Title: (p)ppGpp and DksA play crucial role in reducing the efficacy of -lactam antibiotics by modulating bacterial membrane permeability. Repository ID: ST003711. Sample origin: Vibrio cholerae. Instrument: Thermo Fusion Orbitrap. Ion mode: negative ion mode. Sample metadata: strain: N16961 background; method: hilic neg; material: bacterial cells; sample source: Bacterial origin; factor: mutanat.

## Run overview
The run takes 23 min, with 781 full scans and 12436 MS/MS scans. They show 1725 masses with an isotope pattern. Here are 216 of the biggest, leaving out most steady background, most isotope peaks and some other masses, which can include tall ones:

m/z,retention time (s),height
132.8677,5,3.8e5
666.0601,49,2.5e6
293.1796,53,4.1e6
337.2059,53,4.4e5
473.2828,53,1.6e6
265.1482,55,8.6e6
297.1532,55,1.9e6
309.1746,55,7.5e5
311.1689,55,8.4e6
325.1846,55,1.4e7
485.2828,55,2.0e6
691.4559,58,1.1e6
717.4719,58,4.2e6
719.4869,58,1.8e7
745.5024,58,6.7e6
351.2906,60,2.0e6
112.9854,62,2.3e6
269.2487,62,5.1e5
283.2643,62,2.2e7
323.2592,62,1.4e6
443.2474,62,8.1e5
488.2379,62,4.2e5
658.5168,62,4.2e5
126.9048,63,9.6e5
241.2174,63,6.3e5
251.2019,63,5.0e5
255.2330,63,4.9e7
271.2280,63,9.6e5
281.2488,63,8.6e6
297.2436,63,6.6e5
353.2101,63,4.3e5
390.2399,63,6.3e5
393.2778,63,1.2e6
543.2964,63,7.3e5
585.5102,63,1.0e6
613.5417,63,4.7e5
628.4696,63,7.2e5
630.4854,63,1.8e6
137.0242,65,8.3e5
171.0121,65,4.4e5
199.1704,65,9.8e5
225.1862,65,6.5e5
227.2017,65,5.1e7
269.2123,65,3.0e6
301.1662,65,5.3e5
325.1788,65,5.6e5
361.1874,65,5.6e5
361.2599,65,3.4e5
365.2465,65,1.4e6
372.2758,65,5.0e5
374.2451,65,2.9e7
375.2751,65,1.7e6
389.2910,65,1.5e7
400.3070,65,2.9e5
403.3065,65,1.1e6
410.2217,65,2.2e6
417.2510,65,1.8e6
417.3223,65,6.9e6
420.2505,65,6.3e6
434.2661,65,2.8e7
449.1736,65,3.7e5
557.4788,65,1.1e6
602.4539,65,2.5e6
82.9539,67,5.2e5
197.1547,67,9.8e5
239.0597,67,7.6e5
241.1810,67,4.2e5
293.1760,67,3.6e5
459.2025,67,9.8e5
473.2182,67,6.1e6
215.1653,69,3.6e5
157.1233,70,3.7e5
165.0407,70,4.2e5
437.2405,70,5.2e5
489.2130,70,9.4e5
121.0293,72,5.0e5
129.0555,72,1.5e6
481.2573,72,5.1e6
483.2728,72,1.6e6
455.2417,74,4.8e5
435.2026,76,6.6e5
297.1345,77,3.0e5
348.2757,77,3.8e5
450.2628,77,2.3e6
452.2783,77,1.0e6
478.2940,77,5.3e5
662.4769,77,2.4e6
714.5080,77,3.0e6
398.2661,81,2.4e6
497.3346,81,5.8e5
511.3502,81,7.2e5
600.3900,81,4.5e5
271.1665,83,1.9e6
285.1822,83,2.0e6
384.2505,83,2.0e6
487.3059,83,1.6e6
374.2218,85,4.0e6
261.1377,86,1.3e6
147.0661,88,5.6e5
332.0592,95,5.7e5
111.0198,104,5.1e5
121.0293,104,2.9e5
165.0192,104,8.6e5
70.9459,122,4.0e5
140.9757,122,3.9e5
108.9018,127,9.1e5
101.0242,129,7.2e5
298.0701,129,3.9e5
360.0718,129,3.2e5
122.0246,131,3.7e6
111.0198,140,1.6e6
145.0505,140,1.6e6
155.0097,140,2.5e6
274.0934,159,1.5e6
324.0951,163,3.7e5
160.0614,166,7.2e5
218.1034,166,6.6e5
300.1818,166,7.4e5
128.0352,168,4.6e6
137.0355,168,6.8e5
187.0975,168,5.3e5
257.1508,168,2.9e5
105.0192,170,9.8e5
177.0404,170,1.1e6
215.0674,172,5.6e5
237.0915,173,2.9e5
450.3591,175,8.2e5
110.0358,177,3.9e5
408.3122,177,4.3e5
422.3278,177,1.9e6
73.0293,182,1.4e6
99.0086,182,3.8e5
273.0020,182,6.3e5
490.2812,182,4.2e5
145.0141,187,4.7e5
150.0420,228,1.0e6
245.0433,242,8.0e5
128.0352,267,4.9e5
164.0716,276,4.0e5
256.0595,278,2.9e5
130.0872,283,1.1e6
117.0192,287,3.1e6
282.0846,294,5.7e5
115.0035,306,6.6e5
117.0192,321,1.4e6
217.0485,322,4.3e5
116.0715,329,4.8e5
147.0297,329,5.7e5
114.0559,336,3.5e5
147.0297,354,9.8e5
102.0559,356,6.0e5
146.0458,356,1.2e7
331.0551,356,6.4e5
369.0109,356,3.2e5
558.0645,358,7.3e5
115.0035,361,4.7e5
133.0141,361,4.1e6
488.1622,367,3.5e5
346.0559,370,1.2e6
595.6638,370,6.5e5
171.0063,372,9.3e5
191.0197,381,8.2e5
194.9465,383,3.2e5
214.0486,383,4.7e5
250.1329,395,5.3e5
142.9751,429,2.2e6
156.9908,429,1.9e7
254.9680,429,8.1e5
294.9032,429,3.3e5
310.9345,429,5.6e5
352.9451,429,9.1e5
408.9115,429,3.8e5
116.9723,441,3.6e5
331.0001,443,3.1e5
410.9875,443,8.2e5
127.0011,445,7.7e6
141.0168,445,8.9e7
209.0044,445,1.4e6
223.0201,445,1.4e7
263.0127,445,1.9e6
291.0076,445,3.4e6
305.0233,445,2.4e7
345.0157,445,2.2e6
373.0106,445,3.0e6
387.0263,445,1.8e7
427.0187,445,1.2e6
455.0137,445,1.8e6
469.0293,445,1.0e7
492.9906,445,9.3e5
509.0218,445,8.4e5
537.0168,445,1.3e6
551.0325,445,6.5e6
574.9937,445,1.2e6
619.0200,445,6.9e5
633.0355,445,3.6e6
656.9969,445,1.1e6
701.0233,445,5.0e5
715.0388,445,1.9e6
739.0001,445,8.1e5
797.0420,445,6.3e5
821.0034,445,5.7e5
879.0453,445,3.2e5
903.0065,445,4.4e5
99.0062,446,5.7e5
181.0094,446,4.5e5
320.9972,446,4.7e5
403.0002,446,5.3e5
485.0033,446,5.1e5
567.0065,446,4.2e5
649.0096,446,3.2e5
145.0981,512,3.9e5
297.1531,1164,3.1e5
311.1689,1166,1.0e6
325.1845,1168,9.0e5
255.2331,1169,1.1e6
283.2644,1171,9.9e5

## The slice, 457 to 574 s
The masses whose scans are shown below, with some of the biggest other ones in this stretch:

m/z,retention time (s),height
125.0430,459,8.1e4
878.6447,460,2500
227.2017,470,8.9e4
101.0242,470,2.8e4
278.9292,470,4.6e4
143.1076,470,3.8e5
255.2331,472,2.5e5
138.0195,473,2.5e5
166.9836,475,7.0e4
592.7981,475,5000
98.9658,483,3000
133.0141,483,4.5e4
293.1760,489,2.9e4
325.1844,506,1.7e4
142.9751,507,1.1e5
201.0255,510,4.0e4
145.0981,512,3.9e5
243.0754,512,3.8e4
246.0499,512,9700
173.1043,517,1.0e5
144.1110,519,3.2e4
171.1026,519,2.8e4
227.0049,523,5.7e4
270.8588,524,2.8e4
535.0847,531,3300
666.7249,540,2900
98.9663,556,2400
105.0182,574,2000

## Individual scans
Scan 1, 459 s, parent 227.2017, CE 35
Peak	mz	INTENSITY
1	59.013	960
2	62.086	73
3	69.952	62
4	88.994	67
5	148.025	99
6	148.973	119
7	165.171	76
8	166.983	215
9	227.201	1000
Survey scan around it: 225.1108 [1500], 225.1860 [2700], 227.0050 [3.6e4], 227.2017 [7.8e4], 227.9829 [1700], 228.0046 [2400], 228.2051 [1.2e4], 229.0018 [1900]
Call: Ion C14H27O2-, likely [M-H]- of C14H28O2; structure open. This scan alone may not settle the call. Confidence 0.89.
Annotated peaks:
227.201: C14H27O2- (precursor)
59.013: C2H3O2-
Chance of each structure for C14H28O2 [M-H]-:
Dodecyl acetate, CCCCCCCCCCCCOC(C)=O (0.14)
other (0.86)

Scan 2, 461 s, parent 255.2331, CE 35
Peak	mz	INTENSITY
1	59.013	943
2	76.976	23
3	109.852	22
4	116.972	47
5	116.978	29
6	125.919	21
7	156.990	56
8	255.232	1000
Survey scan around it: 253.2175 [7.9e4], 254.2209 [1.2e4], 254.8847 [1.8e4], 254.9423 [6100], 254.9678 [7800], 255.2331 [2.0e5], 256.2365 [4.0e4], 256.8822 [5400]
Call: Ion C16H31O2-, likely [M-H]- of C16H32O2; structure open. Confidence 0.79.
Annotated peaks:
255.232: C16H31O2- (precursor)
59.013: C2H3O2-
Chance of each structure for C16H32O2 [M-H]-:
Palmitic acid, CCCCCCCCCCCCCCCC(=O)O (0.35)
Tetradecyl acetate, CCCCCCCCCCCCCCOC(C)=O (0.11)
other (0.54)

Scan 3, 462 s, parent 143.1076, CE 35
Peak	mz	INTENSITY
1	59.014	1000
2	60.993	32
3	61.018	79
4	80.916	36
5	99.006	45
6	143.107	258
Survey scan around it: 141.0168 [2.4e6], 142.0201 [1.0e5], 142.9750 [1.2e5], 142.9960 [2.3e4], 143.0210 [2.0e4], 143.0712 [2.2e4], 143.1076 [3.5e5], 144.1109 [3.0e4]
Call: Ion C8H15O2-, likely [M-H]- of C8H16O2; structure open. Confidence 0.84.
Annotated peaks:
143.107: C8H15O2- (precursor)
59.014: C2H3O2- (C6H12 lost)
Chance of each structure for C8H16O2 [M-H]-:
octanoate, CCCCCCCC(=O)O (0.27)
Hexyl acetate, CCCCCCOC(C)=O (0.06)
other (0.67)

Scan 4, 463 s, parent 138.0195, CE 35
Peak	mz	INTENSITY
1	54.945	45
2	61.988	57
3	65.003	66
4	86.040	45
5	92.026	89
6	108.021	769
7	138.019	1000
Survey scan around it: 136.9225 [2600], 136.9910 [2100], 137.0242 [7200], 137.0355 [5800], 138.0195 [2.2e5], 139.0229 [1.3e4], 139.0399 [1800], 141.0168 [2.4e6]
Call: Ion C6H4NO3-, likely [M-H]- of C6H5NO3; structure open.

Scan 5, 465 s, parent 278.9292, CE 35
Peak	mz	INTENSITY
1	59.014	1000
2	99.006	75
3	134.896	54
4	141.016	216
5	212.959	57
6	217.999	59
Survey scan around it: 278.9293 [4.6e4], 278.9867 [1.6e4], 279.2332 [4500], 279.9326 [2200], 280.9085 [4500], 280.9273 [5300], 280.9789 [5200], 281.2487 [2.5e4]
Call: Reads as salt cluster ion (C4H6O8ClNaK-). Confidence 0.97.

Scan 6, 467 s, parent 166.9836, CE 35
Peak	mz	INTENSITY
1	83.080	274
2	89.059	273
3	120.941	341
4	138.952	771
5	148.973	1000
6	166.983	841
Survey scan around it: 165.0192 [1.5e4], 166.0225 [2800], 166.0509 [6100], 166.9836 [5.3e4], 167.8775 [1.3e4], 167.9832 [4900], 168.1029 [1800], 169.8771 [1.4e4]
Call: Reads as inorganic or metal-containing ion. Confidence 0.65.

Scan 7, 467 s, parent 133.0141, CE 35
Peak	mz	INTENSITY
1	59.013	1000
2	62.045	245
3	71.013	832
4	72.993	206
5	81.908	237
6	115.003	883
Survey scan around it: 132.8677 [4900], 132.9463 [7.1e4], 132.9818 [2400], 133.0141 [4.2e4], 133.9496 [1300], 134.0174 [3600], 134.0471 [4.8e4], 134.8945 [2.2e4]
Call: The ion is C4H5O5-. Confidence 1.00.
Annotated peaks:
115.003: C4H3O4- (H2O lost)
72.993: C2HO3- (C2H4O2 lost)
71.013: C3H3O2- (CH2O3 lost)
59.013: C2H3O2- (C2H2O3 lost)

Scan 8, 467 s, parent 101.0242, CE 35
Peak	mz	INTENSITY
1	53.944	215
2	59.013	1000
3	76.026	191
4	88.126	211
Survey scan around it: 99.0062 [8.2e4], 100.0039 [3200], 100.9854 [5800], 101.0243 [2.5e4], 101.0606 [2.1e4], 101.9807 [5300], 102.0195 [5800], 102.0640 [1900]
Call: Best ion formula, uncertain: C4H5O3-. Confidence 0.68. The spectrum may be mixed.
Annotated peaks:
59.013: C2H3O2- (C2H2O lost)

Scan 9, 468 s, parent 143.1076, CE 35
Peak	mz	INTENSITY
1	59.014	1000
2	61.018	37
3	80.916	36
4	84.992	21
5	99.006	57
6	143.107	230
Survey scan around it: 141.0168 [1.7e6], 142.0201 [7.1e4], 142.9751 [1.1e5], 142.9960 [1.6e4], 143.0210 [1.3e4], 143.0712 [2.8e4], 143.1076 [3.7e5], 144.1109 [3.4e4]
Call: Ion C8H15O2-, likely [M-H]- of C8H16O2; structure open. This scan alone may not settle the call. Confidence 0.79.
Annotated peaks:
143.107: C8H15O2- (precursor)
59.014: C2H3O2- (C6H12 lost)
Chance of each structure for C8H16O2 [M-H]-:
octanoate, CCCCCCCC(=O)O (0.25)
Hexyl acetate, CCCCCCOC(C)=O (0.05)
other (0.70)

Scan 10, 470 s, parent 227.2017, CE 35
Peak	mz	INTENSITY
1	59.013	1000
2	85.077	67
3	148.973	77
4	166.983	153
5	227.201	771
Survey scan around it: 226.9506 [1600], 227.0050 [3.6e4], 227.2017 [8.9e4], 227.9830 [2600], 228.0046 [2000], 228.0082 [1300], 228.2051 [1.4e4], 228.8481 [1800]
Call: Ion C14H27O2-, likely [M-H]- of C14H28O2; structure open. Confidence 0.94. Class: Fatty Acyls.
Annotated peaks:
227.201: C14H27O2- (precursor)
59.013: C2H3O2-
Chance of each structure for C14H28O2 [M-H]-:
Dodecyl acetate, CCCCCCCCCCCCOC(C)=O (0.11)
Myristic acid, CCCCCCCCCCCCCC(=O)O (0.10)
other (0.79)

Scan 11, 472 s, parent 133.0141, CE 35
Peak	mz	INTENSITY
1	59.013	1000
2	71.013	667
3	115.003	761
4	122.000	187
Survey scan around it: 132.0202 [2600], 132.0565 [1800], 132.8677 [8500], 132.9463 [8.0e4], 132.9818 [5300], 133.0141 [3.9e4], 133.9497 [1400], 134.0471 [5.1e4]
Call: The ion is C4H5O5-. Confidence 1.00.
Annotated peaks:
115.003: C4H3O4- (H2O lost)
71.013: C3H3O2- (CH2O3 lost)
59.013: C2H3O2- (C2H2O3 lost)

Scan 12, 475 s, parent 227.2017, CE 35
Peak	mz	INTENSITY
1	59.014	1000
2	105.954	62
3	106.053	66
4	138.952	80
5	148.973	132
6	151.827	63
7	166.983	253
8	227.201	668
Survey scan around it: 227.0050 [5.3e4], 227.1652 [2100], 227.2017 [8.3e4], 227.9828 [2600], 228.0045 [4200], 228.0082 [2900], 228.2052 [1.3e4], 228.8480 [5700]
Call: Ion C14H27O2-, likely [M-H]- of C14H28O2; structure open. Confidence 0.93. Class: Fatty Acyls.
Annotated peaks:
227.201: C14H27O2- (precursor)
59.014: C2H3O2-
Chance of each structure for C14H28O2 [M-H]-:
Dodecyl acetate, CCCCCCCCCCCCOC(C)=O (0.11)
Myristic acid, CCCCCCCCCCCCCC(=O)O (0.10)
other (0.79)

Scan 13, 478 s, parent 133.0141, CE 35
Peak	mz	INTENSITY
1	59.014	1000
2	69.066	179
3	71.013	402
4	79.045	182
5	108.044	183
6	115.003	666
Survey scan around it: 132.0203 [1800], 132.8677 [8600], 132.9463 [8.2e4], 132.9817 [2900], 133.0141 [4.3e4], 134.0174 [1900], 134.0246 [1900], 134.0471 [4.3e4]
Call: The ion is C4H5O5-. Confidence 1.00.
Annotated peaks:
115.003: C4H3O4- (H2O lost)
71.013: C3H3O2- (CH2O3 lost)
59.014: C2H3O2- (C2H2O3 lost)

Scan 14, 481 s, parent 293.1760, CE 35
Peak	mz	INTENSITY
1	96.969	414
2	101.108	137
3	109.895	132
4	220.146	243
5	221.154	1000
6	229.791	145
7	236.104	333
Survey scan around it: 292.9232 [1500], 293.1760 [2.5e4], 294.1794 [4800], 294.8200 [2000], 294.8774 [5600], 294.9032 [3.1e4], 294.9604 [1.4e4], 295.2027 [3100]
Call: The ion is C17H25O4-. Confidence 1.00.
Annotated peaks:
236.104: C13H16O4-•
221.154: C14H21O2- (C3H4O2 lost)
220.146: C14H20O2-•

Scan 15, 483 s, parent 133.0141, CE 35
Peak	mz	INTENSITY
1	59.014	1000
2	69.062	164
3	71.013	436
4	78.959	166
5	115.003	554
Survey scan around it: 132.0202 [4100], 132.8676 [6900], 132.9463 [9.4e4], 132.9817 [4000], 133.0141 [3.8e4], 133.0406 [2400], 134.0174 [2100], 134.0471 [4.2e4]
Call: The ion is C4H5O5-. Confidence 1.00.
Annotated peaks:
115.003: C4H3O4- (H2O lost)
71.013: C3H3O2- (CH2O3 lost)
59.014: C2H3O2- (C2H2O3 lost)

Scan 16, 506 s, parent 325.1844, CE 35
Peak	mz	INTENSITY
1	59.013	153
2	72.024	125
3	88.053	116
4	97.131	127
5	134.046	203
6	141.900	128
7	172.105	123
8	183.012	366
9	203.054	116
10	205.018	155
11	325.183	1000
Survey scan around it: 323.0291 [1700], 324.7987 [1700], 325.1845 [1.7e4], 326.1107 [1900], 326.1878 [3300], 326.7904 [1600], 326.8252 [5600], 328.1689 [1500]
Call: Best ion formula, uncertain: C18H29O3S-. This spectrum alone may not be enough to confirm it.

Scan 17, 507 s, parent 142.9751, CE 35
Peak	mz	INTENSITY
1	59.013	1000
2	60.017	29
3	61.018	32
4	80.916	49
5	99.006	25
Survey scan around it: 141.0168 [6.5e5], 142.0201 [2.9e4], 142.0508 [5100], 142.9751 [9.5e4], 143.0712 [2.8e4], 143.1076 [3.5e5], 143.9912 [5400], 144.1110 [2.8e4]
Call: Best ion formula, uncertain: C2H4ClO5-. This ion alone may not settle the call. Confidence 0.76. The spectrum may be mixed.

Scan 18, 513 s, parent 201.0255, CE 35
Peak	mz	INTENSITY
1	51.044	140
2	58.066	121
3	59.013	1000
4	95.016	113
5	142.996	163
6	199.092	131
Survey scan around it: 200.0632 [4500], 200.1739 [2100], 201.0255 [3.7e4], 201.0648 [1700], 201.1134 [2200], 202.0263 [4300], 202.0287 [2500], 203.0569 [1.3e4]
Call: Not annotated.

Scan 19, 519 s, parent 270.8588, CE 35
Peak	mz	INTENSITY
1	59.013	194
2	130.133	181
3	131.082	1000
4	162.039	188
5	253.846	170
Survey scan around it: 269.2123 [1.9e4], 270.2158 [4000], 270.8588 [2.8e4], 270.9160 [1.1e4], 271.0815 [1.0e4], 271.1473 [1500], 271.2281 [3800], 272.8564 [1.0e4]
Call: Not annotated. The spectrum may be mixed.

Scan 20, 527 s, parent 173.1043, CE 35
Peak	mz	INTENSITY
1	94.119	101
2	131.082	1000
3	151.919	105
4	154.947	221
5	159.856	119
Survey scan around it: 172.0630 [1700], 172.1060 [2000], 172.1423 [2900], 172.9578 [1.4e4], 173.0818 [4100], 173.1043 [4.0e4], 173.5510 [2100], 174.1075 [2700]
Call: [M-H]- of C6H14N4O2; best candidate, uncertain: Arginine, NC(N)=NCCCC(N)C(=O)O. Confidence 0.51. Class: Carboxylic acids and derivatives. This scan alone may not settle the call.
Annotated peaks:
131.082: C5H11N2O2- (CH2N2 lost)
Chance of each structure for C6H14N4O2 [M-H]-:
Arginine, NC(N)=NCCCC(N)C(=O)O (0.51)
other (0.49)

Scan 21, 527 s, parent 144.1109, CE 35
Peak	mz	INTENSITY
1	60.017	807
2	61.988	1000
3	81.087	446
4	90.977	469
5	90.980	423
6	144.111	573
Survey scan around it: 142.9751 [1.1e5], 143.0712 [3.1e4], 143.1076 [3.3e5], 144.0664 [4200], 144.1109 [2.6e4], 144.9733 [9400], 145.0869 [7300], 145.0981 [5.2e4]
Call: The ion is C8H15O2-. The selected precursor is its M+1 isotope peak.

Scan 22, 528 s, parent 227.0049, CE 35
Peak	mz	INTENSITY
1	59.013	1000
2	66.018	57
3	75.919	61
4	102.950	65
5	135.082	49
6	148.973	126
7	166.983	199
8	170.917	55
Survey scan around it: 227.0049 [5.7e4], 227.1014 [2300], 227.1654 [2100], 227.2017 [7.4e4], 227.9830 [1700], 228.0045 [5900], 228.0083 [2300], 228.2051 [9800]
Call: Tentative formulas, best first: C6H11O5S2-, score 0.17. The spectrum may be mixed.

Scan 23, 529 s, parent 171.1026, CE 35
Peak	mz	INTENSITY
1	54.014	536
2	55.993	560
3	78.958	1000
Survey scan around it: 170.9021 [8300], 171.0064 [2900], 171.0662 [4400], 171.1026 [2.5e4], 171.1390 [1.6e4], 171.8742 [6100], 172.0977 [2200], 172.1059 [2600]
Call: Best ion formula, uncertain: C9H15O3-. Some main peaks are unassigned, so the spectrum may be mixed. The spectrum may be mixed.

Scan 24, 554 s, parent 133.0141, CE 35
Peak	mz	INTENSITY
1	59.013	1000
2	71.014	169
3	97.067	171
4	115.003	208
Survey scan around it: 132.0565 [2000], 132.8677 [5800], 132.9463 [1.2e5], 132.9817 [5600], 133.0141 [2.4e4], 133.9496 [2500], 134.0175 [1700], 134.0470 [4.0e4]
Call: The ion is C4H5O5-. Confidence 1.00.
Annotated peaks:
115.003: C4H3O4- (H2O lost)
71.014: C3H3O2- (CH2O3 lost)
59.013: C2H3O2- (C2H2O3 lost)

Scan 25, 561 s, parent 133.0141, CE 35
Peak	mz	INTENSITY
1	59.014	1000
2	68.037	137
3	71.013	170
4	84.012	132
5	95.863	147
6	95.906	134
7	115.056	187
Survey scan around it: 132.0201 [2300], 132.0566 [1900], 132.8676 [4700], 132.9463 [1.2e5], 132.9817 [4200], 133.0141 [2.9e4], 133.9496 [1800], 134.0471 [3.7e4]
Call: The ion is C4H5O5-. Confidence 1.00.
Annotated peaks:
71.013: C3H3O2- (CH2O3 lost)
59.014: C2H3O2- (C2H2O3 lost)

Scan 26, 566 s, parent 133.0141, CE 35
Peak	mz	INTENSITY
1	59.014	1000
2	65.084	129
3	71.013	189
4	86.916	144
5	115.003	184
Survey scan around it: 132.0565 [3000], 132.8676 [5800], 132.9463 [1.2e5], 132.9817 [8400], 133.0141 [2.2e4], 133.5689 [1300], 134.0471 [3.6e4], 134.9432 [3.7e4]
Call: The ion is C4H5O5-. Confidence 1.00.
Annotated peaks:
115.003: C4H3O4- (H2O lost)
71.013: C3H3O2- (CH2O3 lost)
59.014: C2H3O2- (C2H2O3 lost)

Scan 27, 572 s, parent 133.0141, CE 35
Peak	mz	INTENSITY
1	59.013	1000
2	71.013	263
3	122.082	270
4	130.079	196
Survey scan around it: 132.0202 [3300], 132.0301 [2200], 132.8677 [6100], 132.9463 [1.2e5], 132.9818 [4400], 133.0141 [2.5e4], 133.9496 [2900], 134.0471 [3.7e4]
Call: The ion is C4H5O5-. Confidence 1.00.
Annotated peaks:
71.013: C3H3O2- (CH2O3 lost)
59.013: C2H3O2- (C2H2O3 lost)

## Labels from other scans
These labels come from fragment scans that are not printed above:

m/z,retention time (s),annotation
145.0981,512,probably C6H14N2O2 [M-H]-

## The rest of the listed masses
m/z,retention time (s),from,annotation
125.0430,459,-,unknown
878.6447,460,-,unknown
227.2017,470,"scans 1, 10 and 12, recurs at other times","probably C14H28O2 [M-H]- (perhaps background, or a peak's tail)"
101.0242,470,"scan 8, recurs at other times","tentatively C4H5O3- (the spectrum may be mixed) (perhaps background, or a peak's tail)"
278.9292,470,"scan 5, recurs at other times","probably a salt cluster ion (perhaps background, or a peak's tail)"
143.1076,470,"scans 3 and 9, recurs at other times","probably C8H16O2 [M-H]- (perhaps background, or a peak's tail)"
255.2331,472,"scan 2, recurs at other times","probably C16H32O2 [M-H]- (perhaps background, or a peak's tail)"
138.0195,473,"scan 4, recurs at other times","probably C6H5NO3 [M-H]- (perhaps background, or a peak's tail)"
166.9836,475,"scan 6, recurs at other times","probably an inorganic or metal-containing ion (perhaps background, or a peak's tail)"
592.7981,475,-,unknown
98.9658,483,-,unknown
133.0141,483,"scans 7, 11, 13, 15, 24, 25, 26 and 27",C4H5O5-
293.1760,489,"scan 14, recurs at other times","C17H25O4- (perhaps background, or a peak's tail)"
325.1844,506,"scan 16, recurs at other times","tentatively C18H29O3S- (perhaps background, or a peak's tail)"
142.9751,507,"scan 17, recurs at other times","tentatively C2H4ClO5- (the spectrum may be mixed) (perhaps background, or a peak's tail)"
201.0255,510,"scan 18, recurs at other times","unknown (perhaps background, or a peak's tail)"
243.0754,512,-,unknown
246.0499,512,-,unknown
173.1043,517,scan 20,"tentatively Arginine, C6H14N4O2 [M-H]-"
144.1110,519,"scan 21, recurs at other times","perhaps an isotope peak of C8H15O2- (perhaps background, or a peak's tail)"
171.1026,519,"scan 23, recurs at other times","tentatively C9H15O3- (the spectrum may be mixed) (perhaps background, or a peak's tail)"
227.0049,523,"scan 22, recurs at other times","unknown (perhaps background, or a peak's tail)"
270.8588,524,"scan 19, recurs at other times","unknown (perhaps background, or a peak's tail)"
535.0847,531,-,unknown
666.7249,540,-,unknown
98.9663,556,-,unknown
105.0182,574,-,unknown